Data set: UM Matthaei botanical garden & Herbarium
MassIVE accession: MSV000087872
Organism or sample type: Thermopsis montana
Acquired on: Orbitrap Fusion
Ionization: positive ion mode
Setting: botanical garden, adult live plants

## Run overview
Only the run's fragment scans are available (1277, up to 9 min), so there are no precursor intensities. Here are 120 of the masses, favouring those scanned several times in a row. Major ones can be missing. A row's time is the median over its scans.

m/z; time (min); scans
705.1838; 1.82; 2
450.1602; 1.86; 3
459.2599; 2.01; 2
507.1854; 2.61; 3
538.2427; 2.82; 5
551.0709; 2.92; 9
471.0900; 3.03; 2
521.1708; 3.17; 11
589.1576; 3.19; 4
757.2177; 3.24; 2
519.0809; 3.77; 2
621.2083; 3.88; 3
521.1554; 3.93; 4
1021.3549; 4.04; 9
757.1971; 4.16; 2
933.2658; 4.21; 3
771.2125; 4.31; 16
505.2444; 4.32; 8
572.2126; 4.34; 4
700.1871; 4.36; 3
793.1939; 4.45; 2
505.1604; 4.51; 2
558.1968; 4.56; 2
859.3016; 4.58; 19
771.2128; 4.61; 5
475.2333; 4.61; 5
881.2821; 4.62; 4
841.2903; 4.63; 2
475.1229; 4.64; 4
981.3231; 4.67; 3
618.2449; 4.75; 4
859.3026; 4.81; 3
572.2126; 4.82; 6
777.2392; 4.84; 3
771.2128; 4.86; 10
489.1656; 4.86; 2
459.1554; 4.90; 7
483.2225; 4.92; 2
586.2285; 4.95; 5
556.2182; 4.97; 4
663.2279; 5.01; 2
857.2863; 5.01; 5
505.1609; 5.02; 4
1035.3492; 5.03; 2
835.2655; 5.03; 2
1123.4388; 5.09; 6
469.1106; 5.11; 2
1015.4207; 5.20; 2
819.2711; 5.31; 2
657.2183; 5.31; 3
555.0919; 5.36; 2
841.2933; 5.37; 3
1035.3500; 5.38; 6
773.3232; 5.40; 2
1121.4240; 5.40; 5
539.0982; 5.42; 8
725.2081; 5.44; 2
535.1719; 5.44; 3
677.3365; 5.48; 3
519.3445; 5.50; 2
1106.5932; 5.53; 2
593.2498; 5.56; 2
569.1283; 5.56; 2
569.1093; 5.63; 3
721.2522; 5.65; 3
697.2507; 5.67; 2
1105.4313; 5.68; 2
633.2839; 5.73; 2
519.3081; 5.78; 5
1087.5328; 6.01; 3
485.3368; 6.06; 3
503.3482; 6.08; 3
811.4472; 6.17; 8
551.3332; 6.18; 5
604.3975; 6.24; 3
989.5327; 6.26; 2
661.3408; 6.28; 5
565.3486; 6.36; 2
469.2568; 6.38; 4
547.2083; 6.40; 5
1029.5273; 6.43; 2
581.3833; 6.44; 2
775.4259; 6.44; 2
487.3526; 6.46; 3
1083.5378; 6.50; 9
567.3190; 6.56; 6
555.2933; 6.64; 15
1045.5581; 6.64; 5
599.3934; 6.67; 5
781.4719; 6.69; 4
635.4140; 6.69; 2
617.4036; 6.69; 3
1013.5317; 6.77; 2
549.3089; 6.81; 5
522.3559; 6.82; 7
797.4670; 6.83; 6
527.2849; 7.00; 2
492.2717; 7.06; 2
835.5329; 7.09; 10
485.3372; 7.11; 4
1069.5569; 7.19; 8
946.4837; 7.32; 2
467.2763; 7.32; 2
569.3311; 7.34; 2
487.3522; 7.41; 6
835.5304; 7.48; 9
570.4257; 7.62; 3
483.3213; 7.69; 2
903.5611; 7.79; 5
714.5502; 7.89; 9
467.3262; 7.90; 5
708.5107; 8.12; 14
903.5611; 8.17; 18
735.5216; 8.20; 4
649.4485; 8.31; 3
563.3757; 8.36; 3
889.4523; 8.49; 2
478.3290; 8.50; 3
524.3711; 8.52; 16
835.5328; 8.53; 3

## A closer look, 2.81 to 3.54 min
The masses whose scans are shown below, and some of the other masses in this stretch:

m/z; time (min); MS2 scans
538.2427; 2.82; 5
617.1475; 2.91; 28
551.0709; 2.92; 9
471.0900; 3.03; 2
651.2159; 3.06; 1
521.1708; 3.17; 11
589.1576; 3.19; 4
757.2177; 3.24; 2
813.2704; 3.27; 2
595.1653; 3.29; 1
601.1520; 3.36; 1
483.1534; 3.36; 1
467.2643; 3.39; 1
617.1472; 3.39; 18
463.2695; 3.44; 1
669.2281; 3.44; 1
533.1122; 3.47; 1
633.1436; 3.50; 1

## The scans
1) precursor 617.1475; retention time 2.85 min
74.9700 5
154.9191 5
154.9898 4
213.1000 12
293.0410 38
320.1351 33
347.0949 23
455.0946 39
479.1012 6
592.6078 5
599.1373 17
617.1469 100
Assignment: C27H30NaO15+; most likely C27H30O15 as [M+Na]+. No structure assigned. Estimated probability 0.97.
Peak assignments:
- 617.1469 precursor
- 599.1373 C27H28NaO14+ (loss of H2O)
- 455.0946 C21H20NaO10+
- 347.0949 C12H20NaO10+
- 293.0410 C15H10NaO5+

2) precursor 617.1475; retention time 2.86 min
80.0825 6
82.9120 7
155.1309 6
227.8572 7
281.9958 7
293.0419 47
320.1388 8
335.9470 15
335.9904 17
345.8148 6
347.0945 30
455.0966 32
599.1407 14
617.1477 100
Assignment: C27H30NaO15+; most likely C27H30O15 as [M+Na]+. No structure assigned. Estimated probability 0.72.
Peak assignments:
- 617.1477 precursor
- 599.1407 C27H28NaO14+ (loss of H2O)
- 347.0945 C12H20NaO10+
- 320.1388 C19H21NaO3+•
- 293.0419 C15H10NaO5+
Ranked candidates for C27H30O15 [M+Na]+:
- apigenin-7-O-gentiobioside, O=c1cc(-c2ccc(O)cc2)oc2cc(OC3OC(COC4OC(CO)C(O)C(O)C4O)C(O)C(O)C3O)cc(O)c12: 11%
- O=c1c(-c2ccc(O)cc2)coc2cc(OC3OC(CO)C(O)C(O)C3O)cc(OC3OC(CO)C(O)C(O)C3O)c12: 5%
- genistin 7-gentiobioside, O=c1c(-c2ccc(O)cc2)coc2cc(OC3OC(COC4OC(CO)C(O)C(O)C4O)C(O)C(O)C3O)cc(O)c12: 5%
- other: 79%

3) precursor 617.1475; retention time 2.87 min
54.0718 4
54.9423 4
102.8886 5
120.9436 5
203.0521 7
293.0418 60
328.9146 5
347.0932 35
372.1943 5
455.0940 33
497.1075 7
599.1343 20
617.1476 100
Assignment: C27H30NaO15+; most likely C27H30O15 as [M+Na]+. No structure assigned. Estimated probability 0.96.
Peak assignments:
- 617.1476 precursor
- 455.0940 C21H20NaO10+
- 347.0932 C21H15O5+
- 293.0418 C15H10NaO5+
- 203.0521 C6H12NaO6+

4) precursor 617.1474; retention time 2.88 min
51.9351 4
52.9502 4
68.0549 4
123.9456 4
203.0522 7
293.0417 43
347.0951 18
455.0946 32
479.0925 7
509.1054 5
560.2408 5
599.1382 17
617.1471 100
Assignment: C27H30NaO15+; most likely C27H30O15 as [M+Na]+. No structure assigned. Estimated probability 0.96.
Peak assignments:
- 617.1471 precursor
- 599.1382 C27H28NaO14+ (loss of H2O)
- 509.1054 C24H22NaO11+
- 455.0946 C21H20NaO10+
- 347.0951 C12H20NaO10+
- 293.0417 C15H10NaO5+
- 203.0522 C6H12NaO6+

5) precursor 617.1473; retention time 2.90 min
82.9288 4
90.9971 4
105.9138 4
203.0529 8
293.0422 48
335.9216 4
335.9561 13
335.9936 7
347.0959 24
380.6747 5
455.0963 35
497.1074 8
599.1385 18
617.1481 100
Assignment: C27H30NaO15+; most likely C27H30O15 as [M+Na]+. No structure assigned. Estimated probability 0.97.
Peak assignments:
- 617.1481 precursor
- 599.1385 C27H28NaO14+ (loss of H2O)
- 455.0963 C21H20NaO10+
- 335.9936 C8H9NaO13+•
- 293.0422 C15H10NaO5+
- 203.0529 C6H12NaO6+

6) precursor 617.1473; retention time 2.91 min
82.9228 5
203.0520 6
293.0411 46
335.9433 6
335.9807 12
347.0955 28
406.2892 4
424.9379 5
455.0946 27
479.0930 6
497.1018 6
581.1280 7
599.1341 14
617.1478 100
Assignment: C27H30NaO15+; most likely C27H30O15 as [M+Na]+. No structure assigned. Estimated probability 0.96.
Peak assignments:
- 617.1478 precursor
- 479.0930 C23H20NaO10+
- 455.0946 C21H20NaO10+
- 347.0955 C12H20NaO10+
- 293.0411 C15H10NaO5+
- 203.0520 C6H12NaO6+

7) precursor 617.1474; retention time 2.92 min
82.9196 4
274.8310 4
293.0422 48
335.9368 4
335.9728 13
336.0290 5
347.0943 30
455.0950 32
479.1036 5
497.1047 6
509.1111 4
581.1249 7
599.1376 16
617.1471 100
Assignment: C27H30NaO15+; most likely C27H30O15 as [M+Na]+. No structure assigned. Estimated probability 0.96.
Peak assignments:
- 617.1471 precursor
- 599.1376 C27H28NaO14+ (loss of H2O)
- 497.1047 C23H22NaO11+
- 455.0950 C21H20NaO10+
- 347.0943 C12H20NaO10+
- 293.0422 C15H10NaO5+

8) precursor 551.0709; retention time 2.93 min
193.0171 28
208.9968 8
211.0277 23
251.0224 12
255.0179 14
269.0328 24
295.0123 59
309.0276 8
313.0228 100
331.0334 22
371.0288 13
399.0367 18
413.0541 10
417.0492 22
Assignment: Ranked ion formulas (unconfirmed): C20H25O14P2+ 0.88. The first would be C20H24O14P2 as [M+H]+. Under C20H25O14P2+: fragment formulas: 417.0492 C16H19O9P2+, 413.0541 C17H19O8P2+, 399.0367 C19H11O10+, 371.0288 C11H17O10P2+, 331.0334 C9H17O9P2+, 313.0228 C9H15O8P2+, 309.0276 C10H15O7P2+, 295.0123 C9H13O7P2+, 269.0328 C8H15O6P2+, 255.0179 C7H13O6P2+, 251.0224 C8H13O5P2+, 211.0277 C6H13O4P2+, 208.9968 C2H11O7P2+, 193.0171 C6H11O3P2+. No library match.

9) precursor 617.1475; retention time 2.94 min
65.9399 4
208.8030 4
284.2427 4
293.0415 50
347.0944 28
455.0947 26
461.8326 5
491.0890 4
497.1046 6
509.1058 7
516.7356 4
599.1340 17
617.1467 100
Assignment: C27H30NaO15+; most likely C27H30O15 as [M+Na]+. No structure assigned. Estimated probability 0.96.
Peak assignments:
- 617.1467 precursor
- 497.1046 C23H22NaO11+
- 455.0947 C21H20NaO10+
- 347.0944 C12H20NaO10+
- 293.0415 C15H10NaO5+

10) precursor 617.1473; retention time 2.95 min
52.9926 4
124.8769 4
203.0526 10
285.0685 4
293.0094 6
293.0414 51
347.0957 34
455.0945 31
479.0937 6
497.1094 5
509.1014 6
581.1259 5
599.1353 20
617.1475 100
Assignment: C27H30NaO15+; most likely C27H30O15 as [M+Na]+. No structure assigned. Estimated probability 0.98.
Peak assignments:
- 617.1475 precursor
- 599.1353 C27H28NaO14+ (loss of H2O)
- 497.1094 C25H21O11+
- 479.0937 C23H20NaO10+
- 455.0945 C21H20NaO10+
- 347.0957 C12H20NaO10+
- 293.0414 C15H10NaO5+
- 203.0526 C6H12NaO6+

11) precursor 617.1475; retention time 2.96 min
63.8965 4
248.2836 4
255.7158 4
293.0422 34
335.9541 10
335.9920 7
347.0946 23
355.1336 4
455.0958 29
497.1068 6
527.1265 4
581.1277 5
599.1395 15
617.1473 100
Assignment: C27H30NaO15+; most likely C27H30O15 as [M+Na]+. No structure assigned. Estimated probability 0.97.
Peak assignments:
- 617.1473 precursor
- 599.1395 C27H28NaO14+ (loss of H2O)
- 455.0958 C21H20NaO10+
- 355.1336 C24H19O3+
- 347.0946 C12H20NaO10+
- 293.0422 C15H10NaO5+

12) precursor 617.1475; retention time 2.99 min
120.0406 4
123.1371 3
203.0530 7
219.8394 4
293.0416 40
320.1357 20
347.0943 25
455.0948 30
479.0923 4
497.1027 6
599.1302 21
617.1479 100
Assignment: C27H30NaO15+; most likely C27H30O15 as [M+Na]+. No structure assigned. Estimated probability 0.96.
Peak assignments:
- 617.1479 precursor
- 455.0948 C21H20NaO10+
- 347.0943 C12H20NaO10+
- 293.0416 C15H10NaO5+
- 203.0530 C6H12NaO6+

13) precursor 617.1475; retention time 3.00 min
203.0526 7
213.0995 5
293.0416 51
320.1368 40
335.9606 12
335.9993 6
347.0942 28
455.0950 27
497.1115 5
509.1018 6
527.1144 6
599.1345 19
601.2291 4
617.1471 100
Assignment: C27H30NaO15+; most likely C27H30O15 as [M+Na]+. No structure assigned. Estimated probability 0.96.
Peak assignments:
- 617.1471 precursor
- 527.1144 C24H24NaO12+ (loss of C3H6O3)
- 455.0950 C21H20NaO10+
- 347.0942 C12H20NaO10+
- 293.0416 C15H10NaO5+
- 203.0526 C6H12NaO6+

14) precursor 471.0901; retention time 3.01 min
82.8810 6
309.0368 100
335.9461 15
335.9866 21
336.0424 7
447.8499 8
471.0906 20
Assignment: Tentative composition C21H20NaO11+. Estimated probability 0.88.
Peak assignments:
- 471.0906 precursor
- 309.0368 C15H10NaO6+
Ranked candidates for C21H20O11 [M+Na]+:
- Maritimetin-6-O-glucoside, O=C1C(=Cc2ccc(O)c(O)c2)Oc2c1ccc(OC1OC(CO)C(O)C(O)C1O)c2O: 11%
- aureusidin 6-O-beta-glucoside, O=C1C(=Cc2ccc(O)c(O)c2)Oc2cc(OC3OC(CO)C(O)C(O)C3O)cc(O)c21: 4%
- other: 85%

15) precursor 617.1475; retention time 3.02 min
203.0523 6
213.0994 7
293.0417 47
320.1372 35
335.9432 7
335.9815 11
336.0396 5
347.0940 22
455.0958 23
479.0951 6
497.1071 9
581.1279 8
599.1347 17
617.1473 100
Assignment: C27H30NaO15+; most likely C27H30O15 as [M+Na]+. No structure assigned. Estimated probability 0.94.
Peak assignments:
- 617.1473 precursor
- 599.1347 C27H28NaO14+ (loss of H2O)
- 479.0951 C23H20NaO10+
- 455.0958 C21H20NaO10+
- 347.0940 C12H20NaO10+
- 320.1372 C19H21NaO3+•
- 293.0417 C15H10NaO5+
- 203.0523 C6H12NaO6+

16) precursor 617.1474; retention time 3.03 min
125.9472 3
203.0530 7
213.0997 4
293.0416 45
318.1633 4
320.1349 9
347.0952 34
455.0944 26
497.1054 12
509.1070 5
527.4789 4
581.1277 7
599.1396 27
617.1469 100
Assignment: C27H30NaO15+; most likely C27H30O15 as [M+Na]+. No structure assigned. Estimated probability 0.98.
Peak assignments:
- 617.1469 precursor
- 599.1396 C27H28NaO14+ (loss of H2O)
- 497.1054 C23H22NaO11+
- 455.0944 C21H20NaO10+
- 347.0952 C12H20NaO10+
- 293.0416 C15H10NaO5+
- 203.0530 C6H12NaO6+

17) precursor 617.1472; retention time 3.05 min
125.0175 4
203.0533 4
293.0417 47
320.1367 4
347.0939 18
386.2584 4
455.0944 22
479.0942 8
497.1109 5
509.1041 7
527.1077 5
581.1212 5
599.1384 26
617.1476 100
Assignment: C27H30NaO15+; most likely C27H30O15 as [M+Na]+. No structure assigned. Estimated probability 0.98.
Peak assignments:
- 617.1476 precursor
- 599.1384 C27H28NaO14+ (loss of H2O)
- 509.1041 C24H22NaO11+
- 497.1109 C25H21O11+
- 479.0942 C23H20NaO10+
- 455.0944 C21H20NaO10+
- 347.0939 C12H20NaO10+
- 293.0417 C15H10NaO5+
- 203.0533 C6H12NaO6+

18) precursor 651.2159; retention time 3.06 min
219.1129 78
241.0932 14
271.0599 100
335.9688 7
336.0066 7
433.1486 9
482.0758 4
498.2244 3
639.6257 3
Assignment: Ranked ion formulas (unconfirmed): C26H40N2O15P+ 0.11. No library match.

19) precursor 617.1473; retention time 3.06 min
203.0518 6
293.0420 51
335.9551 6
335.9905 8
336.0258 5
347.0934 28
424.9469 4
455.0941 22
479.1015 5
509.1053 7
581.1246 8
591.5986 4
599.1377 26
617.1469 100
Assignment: C27H30NaO15+; most likely C27H30O15 as [M+Na]+. No structure assigned. Estimated probability 0.97.
Peak assignments:
- 617.1469 precursor
- 599.1377 C27H28NaO14+ (loss of H2O)
- 509.1053 C24H22NaO11+
- 455.0941 C21H20NaO10+
- 293.0420 C15H10NaO5+
- 203.0518 C6H12NaO6+

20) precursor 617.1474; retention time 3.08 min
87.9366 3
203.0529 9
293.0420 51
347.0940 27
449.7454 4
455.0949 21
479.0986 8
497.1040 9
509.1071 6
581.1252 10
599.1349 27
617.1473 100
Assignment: C27H30NaO15+; most likely C27H30O15 as [M+Na]+. No structure assigned. Estimated probability 0.99.
Peak assignments:
- 617.1473 precursor
- 599.1349 C27H28NaO14+ (loss of H2O)
- 497.1040 C23H22NaO11+
- 479.0986 C25H19O10+
- 455.0949 C21H20NaO10+
- 347.0940 C12H20NaO10+
- 293.0420 C15H10NaO5+
- 203.0529 C6H12NaO6+

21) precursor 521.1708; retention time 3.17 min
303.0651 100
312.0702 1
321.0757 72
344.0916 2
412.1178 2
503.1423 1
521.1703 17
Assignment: Ranked ion formulas (unconfirmed): C31H25N2O6+ 0.16. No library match.

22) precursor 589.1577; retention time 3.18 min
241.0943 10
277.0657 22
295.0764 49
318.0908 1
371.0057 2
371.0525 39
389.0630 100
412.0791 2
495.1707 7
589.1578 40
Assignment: Ranked ion formulas (unconfirmed): C32H26N2NaO8+ 0.13. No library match.

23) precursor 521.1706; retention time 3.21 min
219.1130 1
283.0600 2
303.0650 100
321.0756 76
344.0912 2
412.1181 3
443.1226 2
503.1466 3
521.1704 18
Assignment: Ranked ion formulas (unconfirmed): C31H25N2O6+ 0.15. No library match.

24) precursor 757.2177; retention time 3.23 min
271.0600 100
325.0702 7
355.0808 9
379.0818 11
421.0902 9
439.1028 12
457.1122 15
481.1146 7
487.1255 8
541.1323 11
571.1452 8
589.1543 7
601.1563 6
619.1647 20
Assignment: The ion is C33H41O20+. Estimated probability 0.99.
Peak assignments:
- 619.1647 C29H31O15+
- 589.1543 C28H29O14+
- 487.1255 C24H23O11+
- 457.1122 C23H21O10+
- 439.1028 C23H19O9+
- 379.0818 C21H15O7+
- 355.0808 C19H15O7+
- 325.0702 C18H13O6+
- 271.0600 C15H11O5+

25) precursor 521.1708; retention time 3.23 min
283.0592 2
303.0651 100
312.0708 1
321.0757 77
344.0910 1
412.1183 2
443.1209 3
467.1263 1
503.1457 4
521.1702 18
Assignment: Ranked ion formulas (unconfirmed): C31H25N2O6+ 0.18. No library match.

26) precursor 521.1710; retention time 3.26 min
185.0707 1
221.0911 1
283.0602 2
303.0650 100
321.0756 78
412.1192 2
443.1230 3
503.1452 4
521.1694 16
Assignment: Ranked ion formulas (unconfirmed): C31H25N2O6+ 0.18. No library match.

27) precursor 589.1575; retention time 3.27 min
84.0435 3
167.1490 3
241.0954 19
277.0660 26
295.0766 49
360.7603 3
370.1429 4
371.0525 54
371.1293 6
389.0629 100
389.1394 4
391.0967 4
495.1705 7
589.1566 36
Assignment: Ranked ion formulas (unconfirmed): C32H26N2NaO8+ 0.12. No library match.

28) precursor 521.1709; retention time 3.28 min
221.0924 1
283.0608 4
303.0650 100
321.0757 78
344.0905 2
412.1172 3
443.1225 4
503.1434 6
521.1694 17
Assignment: Ranked ion formulas (unconfirmed): C31H25N2O6+ 0.14. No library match.

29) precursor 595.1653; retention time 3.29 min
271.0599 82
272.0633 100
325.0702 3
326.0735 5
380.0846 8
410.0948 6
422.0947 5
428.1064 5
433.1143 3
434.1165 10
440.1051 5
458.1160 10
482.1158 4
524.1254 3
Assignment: Tentative composition C27H31O15+. Estimated probability 0.77.
Peak assignments:
- 271.0599 C15H11O5+

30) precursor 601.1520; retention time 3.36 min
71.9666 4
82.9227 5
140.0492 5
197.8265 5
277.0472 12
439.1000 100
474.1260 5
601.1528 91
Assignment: The ion is C27H30NaO14+. Estimated probability 0.97.
Peak assignments:
- 601.1528 precursor
- 439.1000 C21H20NaO9+
- 277.0472 C15H10NaO4+

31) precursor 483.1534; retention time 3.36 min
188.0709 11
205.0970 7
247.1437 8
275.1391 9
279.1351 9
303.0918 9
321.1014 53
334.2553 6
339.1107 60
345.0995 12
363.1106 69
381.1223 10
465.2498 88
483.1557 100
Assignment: Neutral losses: C6H10O5 to 321.1014, C6H12O6 to 303.0918. No confident formula. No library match.

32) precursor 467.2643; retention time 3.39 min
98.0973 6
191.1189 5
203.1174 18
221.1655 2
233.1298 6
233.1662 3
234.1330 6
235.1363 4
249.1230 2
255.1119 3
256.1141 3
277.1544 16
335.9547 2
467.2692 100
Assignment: Small ions: 98.0973 C6H12N+. No confident formula. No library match.

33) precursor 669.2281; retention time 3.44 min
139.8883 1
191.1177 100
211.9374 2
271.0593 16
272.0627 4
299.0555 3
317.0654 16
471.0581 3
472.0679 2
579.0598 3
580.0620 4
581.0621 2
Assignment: Ranked ion formulas (unconfirmed): C33H37N2O13+ 0.10. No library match.

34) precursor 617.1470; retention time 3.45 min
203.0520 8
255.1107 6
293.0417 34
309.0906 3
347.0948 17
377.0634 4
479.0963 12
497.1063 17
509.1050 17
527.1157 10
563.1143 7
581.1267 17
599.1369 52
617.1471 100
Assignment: C27H30NaO15+; most likely C27H30O15 as [M+Na]+. No structure assigned. Estimated probability 0.97.
Peak assignments:
- 617.1471 precursor
- 599.1369 C27H28NaO14+ (loss of H2O)
- 527.1157 C24H24NaO12+ (loss of C3H6O3)
- 509.1050 C24H22NaO11+
- 377.0634 C19H14NaO7+
- 347.0948 C12H20NaO10+
- 309.0906 C22H13O2+
- 293.0417 C15H10NaO5+
- 203.0520 C6H12NaO6+

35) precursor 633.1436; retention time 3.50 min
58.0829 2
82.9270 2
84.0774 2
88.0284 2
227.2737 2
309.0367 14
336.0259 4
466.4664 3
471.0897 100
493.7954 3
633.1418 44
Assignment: [M+Na]+ of C27H30O16; probably kaempferol 3,7-di-O-glucoside, O=c1c(OC2OC(CO)C(O)C(O)C2O)c(-c2ccc(O)cc2)oc2cc(OC3OC(CO)C(O)C(O)C3O)cc(O)c12 or a near isomer. Estimated probability 0.74.
Peak assignments:
- 633.1418 precursor
- 471.0897 C21H20NaO11+
- 309.0367 C15H10NaO6+
Ranked candidates for C27H30O16 [M+Na]+:
- kaempferol 3,7-di-O-glucoside, O=c1c(OC2OC(CO)C(O)C(O)C2O)c(-c2ccc(O)cc2)oc2cc(OC3OC(CO)C(O)C(O)C3O)cc(O)c12: 15%
- Cyanidin-3,5-di-O-glucoside, [O-]c1cc(-c2[o+]c3cc(O)cc(OC4OC(CO)C(O)C(O)C4O)c3cc2OC2OC(CO)C(O)C(O)C2O)ccc1O: 10%
- other: 75%

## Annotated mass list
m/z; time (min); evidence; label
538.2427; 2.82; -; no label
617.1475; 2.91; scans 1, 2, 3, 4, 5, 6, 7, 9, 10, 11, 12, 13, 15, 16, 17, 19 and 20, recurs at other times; probably C27H30O15 [M+Na]+ (perhaps background, or a peak's tail)
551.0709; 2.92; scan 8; no label
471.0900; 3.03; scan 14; tentatively C21H20NaO11+
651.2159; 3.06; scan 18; no label
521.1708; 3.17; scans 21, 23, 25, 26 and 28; no label
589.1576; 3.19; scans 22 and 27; no label
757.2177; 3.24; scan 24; C33H41O20+
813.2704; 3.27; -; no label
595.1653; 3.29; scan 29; tentatively C27H31O15+
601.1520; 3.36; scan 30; C27H30NaO14+
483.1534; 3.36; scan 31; no label
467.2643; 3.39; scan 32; no label
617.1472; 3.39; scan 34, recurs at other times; probably C27H30O15 [M+Na]+ (perhaps background, or a peak's tail)
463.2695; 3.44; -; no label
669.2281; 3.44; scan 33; no label
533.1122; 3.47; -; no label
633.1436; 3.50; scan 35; likely kaempferol 3,7-di-O-glucoside or an isomer, C27H30O16 [M+Na]+